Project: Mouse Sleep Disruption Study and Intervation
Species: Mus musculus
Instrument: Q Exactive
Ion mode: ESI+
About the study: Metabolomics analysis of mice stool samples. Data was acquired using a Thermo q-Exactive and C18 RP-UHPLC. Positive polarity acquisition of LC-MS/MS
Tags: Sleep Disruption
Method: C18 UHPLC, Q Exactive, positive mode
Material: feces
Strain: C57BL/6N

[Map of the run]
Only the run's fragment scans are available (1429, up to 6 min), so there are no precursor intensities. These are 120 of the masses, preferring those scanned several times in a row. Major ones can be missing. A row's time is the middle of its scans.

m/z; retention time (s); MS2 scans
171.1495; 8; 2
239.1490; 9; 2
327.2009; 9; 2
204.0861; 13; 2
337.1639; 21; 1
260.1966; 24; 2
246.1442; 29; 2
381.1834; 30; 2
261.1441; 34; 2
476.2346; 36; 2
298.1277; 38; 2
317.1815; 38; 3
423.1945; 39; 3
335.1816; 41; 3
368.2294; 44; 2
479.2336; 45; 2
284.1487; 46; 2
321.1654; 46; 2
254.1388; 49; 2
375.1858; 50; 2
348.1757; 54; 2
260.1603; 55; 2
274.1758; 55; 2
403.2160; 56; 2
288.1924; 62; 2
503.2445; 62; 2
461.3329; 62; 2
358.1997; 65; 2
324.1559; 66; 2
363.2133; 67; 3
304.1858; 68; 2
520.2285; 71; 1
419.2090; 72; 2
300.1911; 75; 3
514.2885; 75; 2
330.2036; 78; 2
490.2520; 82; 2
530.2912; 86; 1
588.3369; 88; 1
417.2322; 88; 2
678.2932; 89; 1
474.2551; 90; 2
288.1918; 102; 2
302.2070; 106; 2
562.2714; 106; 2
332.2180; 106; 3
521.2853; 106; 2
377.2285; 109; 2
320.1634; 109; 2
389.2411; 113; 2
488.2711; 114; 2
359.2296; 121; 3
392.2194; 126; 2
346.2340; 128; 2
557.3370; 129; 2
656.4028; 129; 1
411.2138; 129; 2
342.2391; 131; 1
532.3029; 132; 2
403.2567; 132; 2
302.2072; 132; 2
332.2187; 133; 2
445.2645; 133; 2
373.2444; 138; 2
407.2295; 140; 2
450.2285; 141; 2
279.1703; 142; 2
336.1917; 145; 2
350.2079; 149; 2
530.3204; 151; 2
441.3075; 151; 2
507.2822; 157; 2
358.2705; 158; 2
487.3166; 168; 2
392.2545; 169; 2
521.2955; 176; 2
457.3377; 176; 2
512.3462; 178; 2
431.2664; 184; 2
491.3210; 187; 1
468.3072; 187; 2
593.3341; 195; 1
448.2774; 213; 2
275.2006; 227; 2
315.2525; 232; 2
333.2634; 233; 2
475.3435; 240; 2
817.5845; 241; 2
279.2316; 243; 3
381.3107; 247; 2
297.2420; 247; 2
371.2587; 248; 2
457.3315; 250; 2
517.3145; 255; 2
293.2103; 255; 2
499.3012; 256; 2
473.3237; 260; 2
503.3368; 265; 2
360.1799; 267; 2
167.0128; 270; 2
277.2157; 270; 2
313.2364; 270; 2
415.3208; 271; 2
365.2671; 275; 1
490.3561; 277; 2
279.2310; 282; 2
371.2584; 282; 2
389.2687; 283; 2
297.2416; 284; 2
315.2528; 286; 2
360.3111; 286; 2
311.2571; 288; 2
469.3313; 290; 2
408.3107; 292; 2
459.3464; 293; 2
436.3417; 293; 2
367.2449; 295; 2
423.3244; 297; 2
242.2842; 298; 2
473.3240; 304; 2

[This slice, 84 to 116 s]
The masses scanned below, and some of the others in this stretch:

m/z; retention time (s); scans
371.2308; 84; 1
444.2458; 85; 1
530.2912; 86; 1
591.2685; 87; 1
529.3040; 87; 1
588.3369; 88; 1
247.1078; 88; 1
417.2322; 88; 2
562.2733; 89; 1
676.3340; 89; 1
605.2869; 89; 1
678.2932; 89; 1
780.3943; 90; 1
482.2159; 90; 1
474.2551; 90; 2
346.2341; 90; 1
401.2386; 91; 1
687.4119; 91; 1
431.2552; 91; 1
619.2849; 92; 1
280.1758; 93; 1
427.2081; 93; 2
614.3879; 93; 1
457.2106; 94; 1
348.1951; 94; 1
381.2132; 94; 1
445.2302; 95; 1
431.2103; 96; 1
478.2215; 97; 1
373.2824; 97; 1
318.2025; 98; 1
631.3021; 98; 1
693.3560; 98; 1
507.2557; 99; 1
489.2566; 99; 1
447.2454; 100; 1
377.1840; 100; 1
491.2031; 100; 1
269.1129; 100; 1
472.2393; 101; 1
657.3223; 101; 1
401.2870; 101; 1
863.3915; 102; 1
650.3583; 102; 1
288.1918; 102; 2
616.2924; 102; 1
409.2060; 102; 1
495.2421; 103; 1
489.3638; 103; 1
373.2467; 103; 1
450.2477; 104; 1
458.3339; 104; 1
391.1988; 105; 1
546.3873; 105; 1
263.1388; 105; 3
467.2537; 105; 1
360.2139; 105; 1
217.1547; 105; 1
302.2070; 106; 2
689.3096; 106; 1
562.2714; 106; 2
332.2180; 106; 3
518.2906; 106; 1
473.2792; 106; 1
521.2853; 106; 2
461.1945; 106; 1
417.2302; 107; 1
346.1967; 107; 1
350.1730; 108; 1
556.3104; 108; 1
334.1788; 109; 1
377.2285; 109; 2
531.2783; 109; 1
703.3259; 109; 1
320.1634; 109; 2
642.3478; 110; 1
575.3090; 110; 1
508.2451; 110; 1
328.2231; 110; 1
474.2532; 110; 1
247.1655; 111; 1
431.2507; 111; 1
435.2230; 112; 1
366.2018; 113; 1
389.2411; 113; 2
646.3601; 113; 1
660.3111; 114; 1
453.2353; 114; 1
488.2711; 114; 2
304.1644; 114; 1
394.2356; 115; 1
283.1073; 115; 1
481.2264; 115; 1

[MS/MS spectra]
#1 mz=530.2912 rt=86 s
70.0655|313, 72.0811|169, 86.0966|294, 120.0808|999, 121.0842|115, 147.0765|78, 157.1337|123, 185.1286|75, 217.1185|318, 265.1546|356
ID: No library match. Formula: undetermined. By mass alone: 147.0765 C5H11N2O3+, 86.0966 C5H12N+, 72.0811 C4H10N+, 70.0655 C4H8N+. Commonly read as 86.0966 (leucine or isoleucine immonium), 70.0655 (proline immonium), though other structures fit.

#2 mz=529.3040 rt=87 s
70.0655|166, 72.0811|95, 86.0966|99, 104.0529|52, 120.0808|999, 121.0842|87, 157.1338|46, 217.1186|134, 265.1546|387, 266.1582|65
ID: Tentatively Phenylalanylvaline, CC(C)C(NC(=O)C(N)Cc1ccccc1)C(=O)O or a related isomer (C14H20N2O3, [2M+H]+). This ion alone may not settle the call. (p = 0.54).
Assigned peaks:
- 265.1546: C14H21N2O3+
- 217.1186: C9H17N2O4+
- 157.1338: C8H17N2O+
- 86.0966: C5H12N+
- 72.0811: C4H10N+
- 70.0655: C4H8N+

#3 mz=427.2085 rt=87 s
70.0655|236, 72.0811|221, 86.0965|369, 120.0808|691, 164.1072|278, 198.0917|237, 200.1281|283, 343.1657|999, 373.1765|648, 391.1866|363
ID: C20H31N2O8+; most likely C20H30N2O8 as [M+H]+. No structure assigned. A better scan would help confirm this. (p = 0.71).
Chance of each structure for C20H30N2O8 [M+H]+:
- CC(C)C(NC(=O)C(Cc1ccccc1)NCC(=O)C(O)C(O)C(O)CO)C(=O)O (in silico): 10%
- other: 90%
Assigned peaks:
- 391.1866: C20H27N2O6+
- 373.1765: C20H25N2O5+
- 343.1657: C19H23N2O4+
- 200.1281: C10H18NO3+
- 198.0917: C13H12NO+
- 164.1072: C10H14NO+
- 86.0965: C5H12N+
- 72.0811: C4H10N+
- 70.0655: C4H8N+

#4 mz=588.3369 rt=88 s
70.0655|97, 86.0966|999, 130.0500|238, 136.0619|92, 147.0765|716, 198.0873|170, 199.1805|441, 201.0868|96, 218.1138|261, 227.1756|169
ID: C25H46N7O9+; most likely C25H45N7O9 as [M+H]+. No structure assigned. (p = 0.92). Class: Polypeptides.
Assigned peaks:
- 227.1756: C12H23N2O2+
- 201.0868: C8H13N2O4+
- 199.1805: C11H23N2O+
- 198.0873: C8H12N3O3+
- 147.0765: C5H11N2O3+
- 136.0619: C5H6N5+
- 130.0500: C5H8NO3+
- 86.0966: C5H12N+
- 70.0655: C4H8N+

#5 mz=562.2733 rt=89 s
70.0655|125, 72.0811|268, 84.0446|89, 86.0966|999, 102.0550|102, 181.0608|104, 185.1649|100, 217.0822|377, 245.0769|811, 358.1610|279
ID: Ion formula probably C23H40N5O11+. A better scan would help confirm this. (p = 0.72).
Assigned peaks:
- 358.1610: C15H24N3O7+
- 245.0769: C9H13N2O6+
- 217.0822: C8H13N2O5+
- 185.1649: C10H21N2O+
- 181.0608: C8H9N2O3+
- 102.0550: C4H8NO2+
- 86.0966: C5H12N+
- 84.0446: C4H6NO+
- 72.0811: C4H10N+
- 70.0655: C4H8N+

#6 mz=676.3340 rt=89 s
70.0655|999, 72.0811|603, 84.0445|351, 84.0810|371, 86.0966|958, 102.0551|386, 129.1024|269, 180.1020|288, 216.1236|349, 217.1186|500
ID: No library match. Formula: undetermined. By mass alone: 102.0551 C4H8NO2+, 86.0966 C5H12N+, 84.0810 C5H10N+, 84.0445 C4H6NO+, 72.0811 C4H10N+, 70.0655 C4H8N+. Commonly read as 86.0966 (leucine or isoleucine immonium), 84.0810 (lysine or pipecolate immonium), 84.0445 (glutamate or glutamine fragment), though other structures fit.

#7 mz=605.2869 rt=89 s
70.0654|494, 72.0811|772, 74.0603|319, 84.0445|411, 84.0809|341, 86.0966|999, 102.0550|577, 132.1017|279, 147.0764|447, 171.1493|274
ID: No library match. Formula: undetermined. By mass alone: 147.0764 C5H11N2O3+, 102.0550 C4H8NO2+, 86.0966 C5H12N+, 84.0809 C5H10N+, 84.0445 C4H6NO+, 74.0603 C3H8NO+, 72.0811 C4H10N+, 70.0654 C4H8N+. Commonly read as 86.0966 (leucine or isoleucine immonium), 84.0809 (lysine or pipecolate immonium), 84.0445 (glutamate or glutamine fragment), though other structures fit.

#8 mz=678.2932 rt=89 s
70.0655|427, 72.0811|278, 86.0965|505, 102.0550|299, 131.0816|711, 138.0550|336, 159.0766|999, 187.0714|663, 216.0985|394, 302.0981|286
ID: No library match. Formula: undetermined. By mass alone: 159.0766 C6H11N2O3+, 131.0816 C5H11N2O2+, 102.0550 C4H8NO2+, 86.0965 C5H12N+, 72.0811 C4H10N+, 70.0655 C4H8N+. Commonly read as 86.0965 (leucine or isoleucine immonium), 70.0655 (proline immonium), though other structures fit.

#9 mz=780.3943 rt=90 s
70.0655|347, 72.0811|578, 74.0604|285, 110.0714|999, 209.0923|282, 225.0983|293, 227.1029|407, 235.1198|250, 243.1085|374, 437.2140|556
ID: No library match. Formula: undetermined. By mass alone: 74.0604 C3H8NO+, 72.0811 C4H10N+, 70.0655 C4H8N+. Commonly read as 70.0655 (proline immonium), though other structures fit.

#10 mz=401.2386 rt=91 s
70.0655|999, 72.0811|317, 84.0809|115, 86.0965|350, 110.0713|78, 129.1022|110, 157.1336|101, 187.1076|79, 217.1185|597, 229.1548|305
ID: C18H33N4O6+; most likely C18H32N4O6 as [M+H]+. No structure assigned. (p = 0.94).
Assigned peaks:
- 229.1548: C11H21N2O3+
- 217.1185: C9H17N2O4+
- 187.1076: C8H15N2O3+
- 157.1336: C8H17N2O+
- 110.0713: C5H8N3+
- 86.0965: C5H12N+
- 84.0809: C5H10N+
- 72.0811: C4H10N+
- 70.0655: C4H8N+

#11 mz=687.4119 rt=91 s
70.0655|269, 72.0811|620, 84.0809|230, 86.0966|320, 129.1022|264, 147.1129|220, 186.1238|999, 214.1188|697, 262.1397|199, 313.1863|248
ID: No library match. Formula: undetermined. By mass alone: 147.1129 C6H15N2O2+, 86.0966 C5H12N+, 84.0809 C5H10N+, 72.0811 C4H10N+, 70.0655 C4H8N+. Commonly read as 86.0966 (leucine or isoleucine immonium), 84.0809 (lysine or pipecolate immonium), 70.0655 (proline immonium), though other structures fit.

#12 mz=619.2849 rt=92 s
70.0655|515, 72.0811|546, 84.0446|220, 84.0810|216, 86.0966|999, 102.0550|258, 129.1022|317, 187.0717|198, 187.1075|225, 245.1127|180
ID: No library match. Formula: undetermined. By mass alone: 102.0550 C4H8NO2+, 86.0966 C5H12N+, 84.0810 C5H10N+, 84.0446 C4H6NO+, 72.0811 C4H10N+, 70.0655 C4H8N+. Commonly read as 86.0966 (leucine or isoleucine immonium), 84.0810 (lysine or pipecolate immonium), 84.0446 (glutamate or glutamine fragment), though other structures fit.

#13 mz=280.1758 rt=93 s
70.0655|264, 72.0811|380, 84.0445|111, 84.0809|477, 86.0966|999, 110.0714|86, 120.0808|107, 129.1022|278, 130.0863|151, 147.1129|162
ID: Composition C12H26NO6+; not identified further. This ion alone may not settle the call. (p = 0.91).
Assigned peaks:
- 130.0863: C6H12NO2+
- 86.0966: C5H12N+
- 84.0809: C5H10N+
- 84.0445: C4H6NO+
- 72.0811: C4H10N+
- 70.0655: C4H8N+

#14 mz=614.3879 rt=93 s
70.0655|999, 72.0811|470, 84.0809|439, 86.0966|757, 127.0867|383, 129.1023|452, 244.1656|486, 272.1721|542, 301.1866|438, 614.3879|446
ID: C28H52N7O8+; most likely C28H51N7O8 as [M+H]+. No structure assigned. (p = 0.96). Class: Polypeptides.
Chance of each structure for C28H51N7O8 [M+H]+:
- CC(C)CC(NC(=O)C(NC(=O)C(N)C(C)C)C(C)O)C(=O)NCC(=O)N1CCCC1C(=O)NC(CCCCN)C(=O)O (in silico): 14%
- other: 86%
Assigned peaks:
- 614.3879: precursor
- 301.1866: C13H25N4O4+
- 272.1721: C11H22N5O3+
- 244.1656: C11H22N3O3+
- 127.0867: C6H11N2O+
- 86.0966: C5H12N+
- 84.0809: C5H10N+
- 72.0811: C4H10N+
- 70.0655: C4H8N+

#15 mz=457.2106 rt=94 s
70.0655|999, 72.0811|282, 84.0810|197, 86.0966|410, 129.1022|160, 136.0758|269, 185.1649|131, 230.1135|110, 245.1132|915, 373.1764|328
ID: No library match. Formula: undetermined. By mass alone: 86.0966 C5H12N+, 84.0810 C5H10N+, 72.0811 C4H10N+, 70.0655 C4H8N+. Commonly read as 86.0966 (leucine or isoleucine immonium), 84.0810 (lysine or pipecolate immonium), 70.0655 (proline immonium), though other structures fit.

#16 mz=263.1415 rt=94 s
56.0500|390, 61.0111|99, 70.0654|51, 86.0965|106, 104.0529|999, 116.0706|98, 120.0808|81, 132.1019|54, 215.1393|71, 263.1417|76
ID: Composition C11H23N2O3S+; not identified further. (p = 1.00). Class: Carboxylic acids and derivatives.
Assigned peaks:
- 263.1417: precursor
- 215.1393: C10H19N2O3+
- 132.1019: C6H14NO2+
- 116.0706: C5H10NO2+
- 104.0529: C4H10NS+
- 86.0965: C5H12N+
- 70.0654: C4H8N+
- 61.0111: C2H5S+
- 56.0500: C3H6N+

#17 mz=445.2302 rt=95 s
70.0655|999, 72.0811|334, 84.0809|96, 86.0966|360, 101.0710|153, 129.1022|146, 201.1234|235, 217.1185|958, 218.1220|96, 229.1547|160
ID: C19H33N4O8+; most likely C19H32N4O8 as [M+H]+. No structure assigned. (p = 0.94).
Assigned peaks:
- 229.1547: C11H21N2O3+
- 217.1185: C9H17N2O4+
- 201.1234: C9H17N2O3+
- 101.0710: C4H9N2O+
- 86.0966: C5H12N+
- 84.0809: C5H10N+
- 72.0811: C4H10N+
- 70.0655: C4H8N+

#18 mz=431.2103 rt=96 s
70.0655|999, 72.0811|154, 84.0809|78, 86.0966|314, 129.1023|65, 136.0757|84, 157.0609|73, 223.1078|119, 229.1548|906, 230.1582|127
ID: C18H31N4O8+; most likely C18H30N4O8 as [M+H]+. No structure assigned. (p = 0.99).
Assigned peaks:
- 229.1548: C11H21N2O3+
- 223.1078: C11H15N2O3+
- 157.0609: C6H9N2O3+
- 136.0757: C8H10NO+
- 86.0966: C5H12N+
- 84.0809: C5H10N+
- 72.0811: C4H10N+
- 70.0655: C4H8N+

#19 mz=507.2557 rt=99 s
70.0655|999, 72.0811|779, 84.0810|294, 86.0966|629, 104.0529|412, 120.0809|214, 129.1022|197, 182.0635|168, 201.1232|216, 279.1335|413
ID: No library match. Formula: undetermined. By mass alone: 86.0966 C5H12N+, 84.0810 C5H10N+, 72.0811 C4H10N+, 70.0655 C4H8N+. Commonly read as 86.0966 (leucine or isoleucine immonium), 84.0810 (lysine or pipecolate immonium), 70.0655 (proline immonium), though other structures fit.

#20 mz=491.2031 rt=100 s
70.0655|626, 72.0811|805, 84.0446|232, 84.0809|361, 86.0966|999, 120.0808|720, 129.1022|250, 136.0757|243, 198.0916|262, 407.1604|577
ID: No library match. Candidate ion formulas, none certain: C24H31N2O9+ 0.13; C25H35N2O4S2+ 0.08. By mass alone: 86.0966 C5H12N+, 84.0809 C5H10N+, 84.0446 C4H6NO+, 72.0811 C4H10N+, 70.0655 C4H8N+. Commonly read as 86.0966 (leucine or isoleucine immonium), 84.0809 (lysine or pipecolate immonium), 84.0446 (glutamate or glutamine fragment), though other structures fit.

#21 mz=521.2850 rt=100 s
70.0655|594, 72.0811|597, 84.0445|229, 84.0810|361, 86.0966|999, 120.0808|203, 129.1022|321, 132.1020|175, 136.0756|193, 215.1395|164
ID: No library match. Candidate ion formulas, none certain: C27H41N2O8+ 0.34. By mass alone: 86.0966 C5H12N+, 84.0810 C5H10N+, 84.0445 C4H6NO+, 72.0811 C4H10N+, 70.0655 C4H8N+. Commonly read as 86.0966 (leucine or isoleucine immonium), 84.0810 (lysine or pipecolate immonium), 84.0445 (glutamate or glutamine fragment), though other structures fit.

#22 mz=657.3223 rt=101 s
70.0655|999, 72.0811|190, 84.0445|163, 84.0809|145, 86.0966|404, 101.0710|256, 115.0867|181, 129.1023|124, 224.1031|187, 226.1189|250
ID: C27H45N8O11+; most likely C27H44N8O11 as [M+H]+. No structure assigned. (p = 0.90). Class: Polypeptides.
Assigned peaks:
- 226.1189: C10H16N3O3+
- 224.1031: C10H14N3O3+
- 115.0867: C5H11N2O+
- 101.0710: C4H9N2O+
- 86.0966: C5H12N+
- 84.0809: C5H10N+
- 84.0445: C4H6NO+
- 72.0811: C4H10N+
- 70.0655: C4H8N+

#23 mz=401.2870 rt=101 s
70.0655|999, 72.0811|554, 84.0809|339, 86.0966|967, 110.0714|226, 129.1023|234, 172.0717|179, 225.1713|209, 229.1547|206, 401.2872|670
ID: isoleucylleucylarginine, CCC(C)C(N)C(=O)NC(CC(C)C)C(=O)NC(CCCN=C(N)N)C(=O)O or a close isomer (C18H36N6O4, [M+H]+). (p = 0.92). Class: Polypeptides.
Assigned peaks:
- 401.2872: precursor
- 229.1547: C11H21N2O3+
- 225.1713: C11H21N4O+
- 172.0717: C6H10N3O3+
- 110.0714: C5H8N3+
- 86.0966: C5H12N+
- 84.0809: C5H10N+
- 72.0811: C4H10N+
- 70.0655: C4H8N+

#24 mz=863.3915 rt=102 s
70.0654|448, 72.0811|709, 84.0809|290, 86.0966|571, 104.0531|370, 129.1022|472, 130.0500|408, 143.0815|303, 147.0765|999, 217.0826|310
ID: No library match. Formula: undetermined. By mass alone: 147.0765 C5H11N2O3+, 143.0815 C6H11N2O2+, 130.0500 C5H8NO3+, 86.0966 C5H12N+, 84.0809 C5H10N+, 72.0811 C4H10N+, 70.0654 C4H8N+. Commonly read as 86.0966 (leucine or isoleucine immonium), 84.0809 (lysine or pipecolate immonium), 70.0654 (proline immonium), though other structures fit.

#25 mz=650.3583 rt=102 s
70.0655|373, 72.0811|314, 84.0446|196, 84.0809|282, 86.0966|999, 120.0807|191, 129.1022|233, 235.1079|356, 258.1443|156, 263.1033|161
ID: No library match. Formula: undetermined. By mass alone: 86.0966 C5H12N+, 84.0809 C5H10N+, 84.0446 C4H6NO+, 72.0811 C4H10N+, 70.0655 C4H8N+. Commonly read as 86.0966 (leucine or isoleucine immonium), 84.0809 (lysine or pipecolate immonium), 84.0446 (glutamate or glutamine fragment), though other structures fit.

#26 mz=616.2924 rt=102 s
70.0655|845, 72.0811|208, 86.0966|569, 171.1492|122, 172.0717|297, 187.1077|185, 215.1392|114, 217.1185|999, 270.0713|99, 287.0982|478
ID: C25H42N7O11+; most likely C25H41N7O11 as [M+H]+. No structure assigned. (p = 0.95). Class: Peptidomimetics.
Assigned peaks:
- 270.0713: C10H12N3O6+
- 215.1392: C10H19N2O3+
- 187.1077: C8H15N2O3+
- 172.0717: C6H10N3O3+
- 171.1492: C9H19N2O+
- 86.0966: C5H12N+
- 72.0811: C4H10N+
- 70.0655: C4H8N+

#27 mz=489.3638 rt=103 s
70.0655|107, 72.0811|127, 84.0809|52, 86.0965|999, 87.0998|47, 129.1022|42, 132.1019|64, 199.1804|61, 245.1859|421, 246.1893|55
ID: Composition C24H49N4O6+; not identified further. (p = 0.98). Class: Carboxylic acids and derivatives.
Chance of each structure for C12H24N2O3 [2M+H]+:
- H-Leu-Ile-OH, CCC(C)C(NC(=O)C(N)CC(C)C)C(=O)O: 27%
- Leucylleucine, CC(C)CC(N)C(=O)NC(CC(C)C)C(=O)O: 13%
- Isoleucylisoleucine, CCC(C)C(N)C(=O)NC(C(=O)O)C(C)CC: 11%
- H-Ile-Leu-OH, CCC(C)C(N)C(=O)NC(CC(C)C)C(=O)O: 9%
- other: 40%
Assigned peaks:
- 245.1859: C12H25N2O3+
- 199.1804: C11H23N2O+
- 132.1019: C6H14NO2+
- 86.0965: C5H12N+
- 84.0809: C5H10N+
- 72.0811: C4H10N+
- 70.0655: C4H8N+

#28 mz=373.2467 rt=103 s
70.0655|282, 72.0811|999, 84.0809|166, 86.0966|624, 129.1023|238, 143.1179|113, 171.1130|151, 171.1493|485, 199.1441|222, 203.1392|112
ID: C17H33N4O5+; most likely C17H32N4O5 as [M+H]+. No structure assigned. (p = 0.91).
Assigned peaks:
- 203.1392: C9H19N2O3+
- 199.1441: C10H19N2O2+
- 171.1493: C9H19N2O+
- 171.1130: C8H15N2O2+
- 143.1179: C7H15N2O+
- 86.0966: C5H12N+
- 84.0809: C5H10N+
- 72.0811: C4H10N+
- 70.0655: C4H8N+

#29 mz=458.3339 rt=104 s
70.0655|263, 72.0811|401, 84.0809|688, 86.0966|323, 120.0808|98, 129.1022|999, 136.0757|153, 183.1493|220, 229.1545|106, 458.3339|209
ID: C22H44N5O5+; most likely C22H43N5O5 as [M+H]+. No structure assigned. (p = 0.98).
Chance of each structure for C22H43N5O5 [M+H]+:
- CC(C)CC(NC(=O)C(NC(=O)C(NC(=O)C(N)CCCCN)C(C)C)C(C)C)C(=O)O (in silico): 6%
- CCC(C)C(NC(=O)C(NC(=O)C(NC(=O)C(N)CCCCN)C(C)C)C(C)C)C(=O)O (in silico): 5%
- other: 89%
Assigned peaks:
- 458.3339: precursor
- 229.1545: C11H21N2O3+
- 183.1493: C10H19N2O+
- 136.0757: C8H10NO+
- 86.0966: C5H12N+
- 84.0809: C5H10N+
- 72.0811: C4H10N+
- 70.0655: C4H8N+

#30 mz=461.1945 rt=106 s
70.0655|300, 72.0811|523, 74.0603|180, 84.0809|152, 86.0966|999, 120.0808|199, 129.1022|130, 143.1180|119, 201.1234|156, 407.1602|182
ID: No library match. Formula: undetermined. By mass alone: 86.0966 C5H12N+, 84.0809 C5H10N+, 74.0603 C3H8NO+, 72.0811 C4H10N+, 70.0655 C4H8N+. Commonly read as 86.0966 (leucine or isoleucine immonium), 84.0809 (lysine or pipecolate immonium), 70.0655 (proline immonium), though other structures fit.

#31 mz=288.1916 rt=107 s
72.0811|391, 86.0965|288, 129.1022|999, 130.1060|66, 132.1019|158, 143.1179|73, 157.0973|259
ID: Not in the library, but it fragments like ValylIsoleucine (CCC(C)C(NC(=O)C(N)C(C)C)C(=O)O) offset by +57.0215 = +C2H3NO. Likely C13H25N3O4, observed as [M+H]+. Treat the relationship as a lead only.
Assigned peaks:
- 143.1179: C7H15N2O+
- 132.1019: C6H14NO2+
- 86.0965: C5H12N+
- 72.0811: C4H10N+

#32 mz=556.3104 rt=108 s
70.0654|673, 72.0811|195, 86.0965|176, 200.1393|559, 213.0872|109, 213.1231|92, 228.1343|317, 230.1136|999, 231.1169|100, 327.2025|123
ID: C24H42N7O8+; most likely C24H41N7O8 as [M+H]+. No structure assigned. (p = 0.96).
Chance of each structure for C24H41N7O8 [M+H]+:
- CCC(C)C(NC(=O)C(N)CC(N)=O)C(=O)NC(C(=O)N1CCCC1C(=O)NC(CC(N)=O)C(=O)O)C(C)C (in silico): 12%
- CC(C)CC(NC(=O)C(N)CC(N)=O)C(=O)NC(C(=O)N1CCCC1C(=O)NC(CC(N)=O)C(=O)O)C(C)C (in silico): 3%
- other: 85%
Assigned peaks:
- 230.1136: C9H16N3O4+
- 228.1343: C10H18N3O3+
- 213.1231: C10H17N2O3+
- 200.1393: C9H18N3O2+
- 86.0965: C5H12N+
- 72.0811: C4H10N+
- 70.0654: C4H8N+

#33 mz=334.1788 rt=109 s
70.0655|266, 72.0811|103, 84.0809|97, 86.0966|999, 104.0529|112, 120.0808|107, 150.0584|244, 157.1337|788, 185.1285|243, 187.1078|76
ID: C14H28N3O4S+; most likely C14H27N3O4S as [M+H]+. No structure assigned. (p = 0.98).
Assigned peaks:
- 187.1078: C8H15N2O3+
- 185.1285: C9H17N2O2+
- 157.1337: C8H17N2O+
- 150.0584: C5H12NO2S+
- 104.0529: C4H10NS+
- 86.0966: C5H12N+
- 84.0809: C5H10N+
- 72.0811: C4H10N+
- 70.0655: C4H8N+

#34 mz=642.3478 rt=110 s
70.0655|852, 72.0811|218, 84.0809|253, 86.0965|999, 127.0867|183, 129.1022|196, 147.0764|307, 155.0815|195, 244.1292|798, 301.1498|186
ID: C28H48N7O10+; most likely C28H47N7O10 as [M+H]+. No structure assigned. (p = 0.99). Class: Polypeptides.
Assigned peaks:
- 244.1292: C10H18N3O4+
- 155.0815: C7H11N2O2+
- 147.0764: C5H11N2O3+
- 127.0867: C6H11N2O+
- 86.0965: C5H12N+
- 84.0809: C5H10N+
- 72.0811: C4H10N+
- 70.0655: C4H8N+

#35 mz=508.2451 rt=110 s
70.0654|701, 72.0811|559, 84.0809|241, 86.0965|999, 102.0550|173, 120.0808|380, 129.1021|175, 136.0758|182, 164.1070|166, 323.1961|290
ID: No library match. Formula: undetermined. By mass alone: 102.0550 C4H8NO2+, 86.0965 C5H12N+, 84.0809 C5H10N+, 72.0811 C4H10N+, 70.0654 C4H8N+. Commonly read as 86.0965 (leucine or isoleucine immonium), 84.0809 (lysine or pipecolate immonium), 70.0654 (proline immonium), though other structures fit.

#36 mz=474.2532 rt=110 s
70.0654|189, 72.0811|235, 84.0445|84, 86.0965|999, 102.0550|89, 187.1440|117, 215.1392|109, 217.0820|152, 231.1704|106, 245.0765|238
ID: C20H36N5O8+; most likely C20H35N5O8 as [M+H]+. No structure assigned. (p = 0.96).
Assigned peaks:
- 245.0765: C9H13N2O6+
- 231.1704: C11H23N2O3+
- 217.0820: C8H13N2O5+
- 215.1392: C10H19N2O3+
- 187.1440: C9H19N2O2+
- 102.0550: C4H8NO2+
- 86.0965: C5H12N+
- 84.0445: C4H6NO+
- 72.0811: C4H10N+
- 70.0654: C4H8N+

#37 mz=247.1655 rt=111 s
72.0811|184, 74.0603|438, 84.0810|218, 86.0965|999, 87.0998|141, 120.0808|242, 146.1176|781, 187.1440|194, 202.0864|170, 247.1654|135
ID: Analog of Threonylleucine (CC(C)CC(NC(=O)C(N)C(C)O)C(=O)O); mass difference +14.0157, +CH2. Likely C11H22N2O4, observed as [M+H]+. Suggests one more CH2 (methylated form or homolog). The scaffold is a hypothesis.
Assigned peaks:
- 247.1654: precursor
- 187.1440: C9H19N2O2+
- 146.1176: C7H16NO2+
- 86.0965: C5H12N+
- 84.0810: C5H10N+
- 74.0603: C3H8NO+
- 72.0811: C4H10N+

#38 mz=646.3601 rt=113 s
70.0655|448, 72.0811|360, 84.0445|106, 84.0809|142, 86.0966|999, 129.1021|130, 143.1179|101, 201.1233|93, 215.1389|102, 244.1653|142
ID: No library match. Formula: undetermined. By mass alone: 86.0966 C5H12N+, 84.0809 C5H10N+, 84.0445 C4H6NO+, 72.0811 C4H10N+, 70.0655 C4H8N+. Commonly read as 86.0966 (leucine or isoleucine immonium), 70.0655 (proline immonium), though other structures fit.

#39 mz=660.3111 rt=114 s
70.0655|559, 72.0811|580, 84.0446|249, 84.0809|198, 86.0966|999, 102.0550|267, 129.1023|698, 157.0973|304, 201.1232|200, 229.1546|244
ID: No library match. Formula: undetermined. By mass alone: 102.0550 C4H8NO2+, 86.0966 C5H12N+, 84.0809 C5H10N+, 84.0446 C4H6NO+, 72.0811 C4H10N+, 70.0655 C4H8N+. Commonly read as 86.0966 (leucine or isoleucine immonium), 84.0809 (lysine or pipecolate immonium), 84.0446 (glutamate or glutamine fragment), though other structures fit.

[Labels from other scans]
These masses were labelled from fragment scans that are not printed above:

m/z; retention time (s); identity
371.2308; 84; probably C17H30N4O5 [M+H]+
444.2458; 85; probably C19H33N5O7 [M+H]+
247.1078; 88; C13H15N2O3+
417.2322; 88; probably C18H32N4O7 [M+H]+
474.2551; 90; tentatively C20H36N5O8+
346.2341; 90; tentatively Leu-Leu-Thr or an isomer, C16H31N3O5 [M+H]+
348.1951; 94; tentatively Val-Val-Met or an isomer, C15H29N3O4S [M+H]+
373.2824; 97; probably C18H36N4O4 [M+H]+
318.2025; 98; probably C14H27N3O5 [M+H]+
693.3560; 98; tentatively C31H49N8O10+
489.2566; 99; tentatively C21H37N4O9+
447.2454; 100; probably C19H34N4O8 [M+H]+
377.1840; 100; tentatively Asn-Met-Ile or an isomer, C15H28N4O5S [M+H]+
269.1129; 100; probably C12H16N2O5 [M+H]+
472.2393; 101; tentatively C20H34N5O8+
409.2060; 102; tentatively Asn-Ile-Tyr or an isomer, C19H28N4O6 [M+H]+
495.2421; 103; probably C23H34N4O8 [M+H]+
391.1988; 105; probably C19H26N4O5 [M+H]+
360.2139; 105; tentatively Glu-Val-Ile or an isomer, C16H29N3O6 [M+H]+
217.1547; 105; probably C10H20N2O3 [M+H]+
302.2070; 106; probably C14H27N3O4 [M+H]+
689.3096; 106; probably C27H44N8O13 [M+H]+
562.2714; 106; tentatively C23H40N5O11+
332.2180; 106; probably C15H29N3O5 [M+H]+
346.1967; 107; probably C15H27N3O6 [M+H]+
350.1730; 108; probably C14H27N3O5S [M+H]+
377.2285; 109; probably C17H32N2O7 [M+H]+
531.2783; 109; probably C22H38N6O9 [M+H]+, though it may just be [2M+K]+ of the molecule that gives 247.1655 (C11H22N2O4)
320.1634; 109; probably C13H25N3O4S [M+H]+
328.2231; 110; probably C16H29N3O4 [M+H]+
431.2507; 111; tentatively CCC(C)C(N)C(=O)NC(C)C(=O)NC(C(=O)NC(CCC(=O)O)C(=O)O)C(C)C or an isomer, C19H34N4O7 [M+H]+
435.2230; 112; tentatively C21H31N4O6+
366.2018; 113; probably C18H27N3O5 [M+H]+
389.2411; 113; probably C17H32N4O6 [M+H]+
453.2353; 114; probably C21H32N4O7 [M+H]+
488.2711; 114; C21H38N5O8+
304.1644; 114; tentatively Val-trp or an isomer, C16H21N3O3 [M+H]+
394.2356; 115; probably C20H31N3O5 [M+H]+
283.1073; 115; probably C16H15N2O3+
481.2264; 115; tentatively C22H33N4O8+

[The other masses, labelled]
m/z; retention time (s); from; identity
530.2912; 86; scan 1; unknown
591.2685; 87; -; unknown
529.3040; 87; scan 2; tentatively Phenylalanylvaline or an isomer, C14H20N2O3 [2M+H]+
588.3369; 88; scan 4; probably C25H45N7O9 [M+H]+
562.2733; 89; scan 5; tentatively C23H40N5O11+
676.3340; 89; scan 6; unknown
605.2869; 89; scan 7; unknown
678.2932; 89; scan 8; unknown
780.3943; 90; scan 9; unknown
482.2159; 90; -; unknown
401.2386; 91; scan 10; probably C18H32N4O6 [M+H]+
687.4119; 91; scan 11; unknown
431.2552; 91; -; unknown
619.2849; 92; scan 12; unknown
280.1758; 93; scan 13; probably C12H26NO6+
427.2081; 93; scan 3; probably C20H30N2O8 [M+H]+
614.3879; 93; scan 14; probably C28H51N7O8 [M+H]+
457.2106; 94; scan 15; unknown
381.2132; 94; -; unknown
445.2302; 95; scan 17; probably C19H32N4O8 [M+H]+
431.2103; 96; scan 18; probably C18H30N4O8 [M+H]+
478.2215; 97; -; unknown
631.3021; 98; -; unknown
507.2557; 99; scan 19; unknown
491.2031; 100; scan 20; unknown
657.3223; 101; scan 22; probably C27H44N8O11 [M+H]+
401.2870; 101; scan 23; isoleucylleucylarginine or an isomer, C18H36N6O4 [M+H]+
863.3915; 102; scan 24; unknown
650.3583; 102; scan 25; unknown
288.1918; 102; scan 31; probably C13H25N3O4 [M+H]+
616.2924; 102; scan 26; probably C25H41N7O11 [M+H]+
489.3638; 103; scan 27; C24H49N4O6+
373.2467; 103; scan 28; probably C17H32N4O5 [M+H]+
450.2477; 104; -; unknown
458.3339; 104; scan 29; probably C22H43N5O5 [M+H]+
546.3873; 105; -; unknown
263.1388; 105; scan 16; C11H23N2O3S+
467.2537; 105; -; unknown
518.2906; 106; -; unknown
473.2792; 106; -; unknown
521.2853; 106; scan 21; unknown
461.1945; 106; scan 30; unknown
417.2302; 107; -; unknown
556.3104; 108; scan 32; probably C24H41N7O8 [M+H]+
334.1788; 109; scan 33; probably C14H27N3O4S [M+H]+
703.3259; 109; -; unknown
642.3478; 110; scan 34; probably C28H47N7O10 [M+H]+
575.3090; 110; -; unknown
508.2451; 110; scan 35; unknown
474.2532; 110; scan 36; probably C20H35N5O8 [M+H]+
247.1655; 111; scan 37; probably C11H22N2O4 [M+H]+
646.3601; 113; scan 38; unknown
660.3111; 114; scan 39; unknown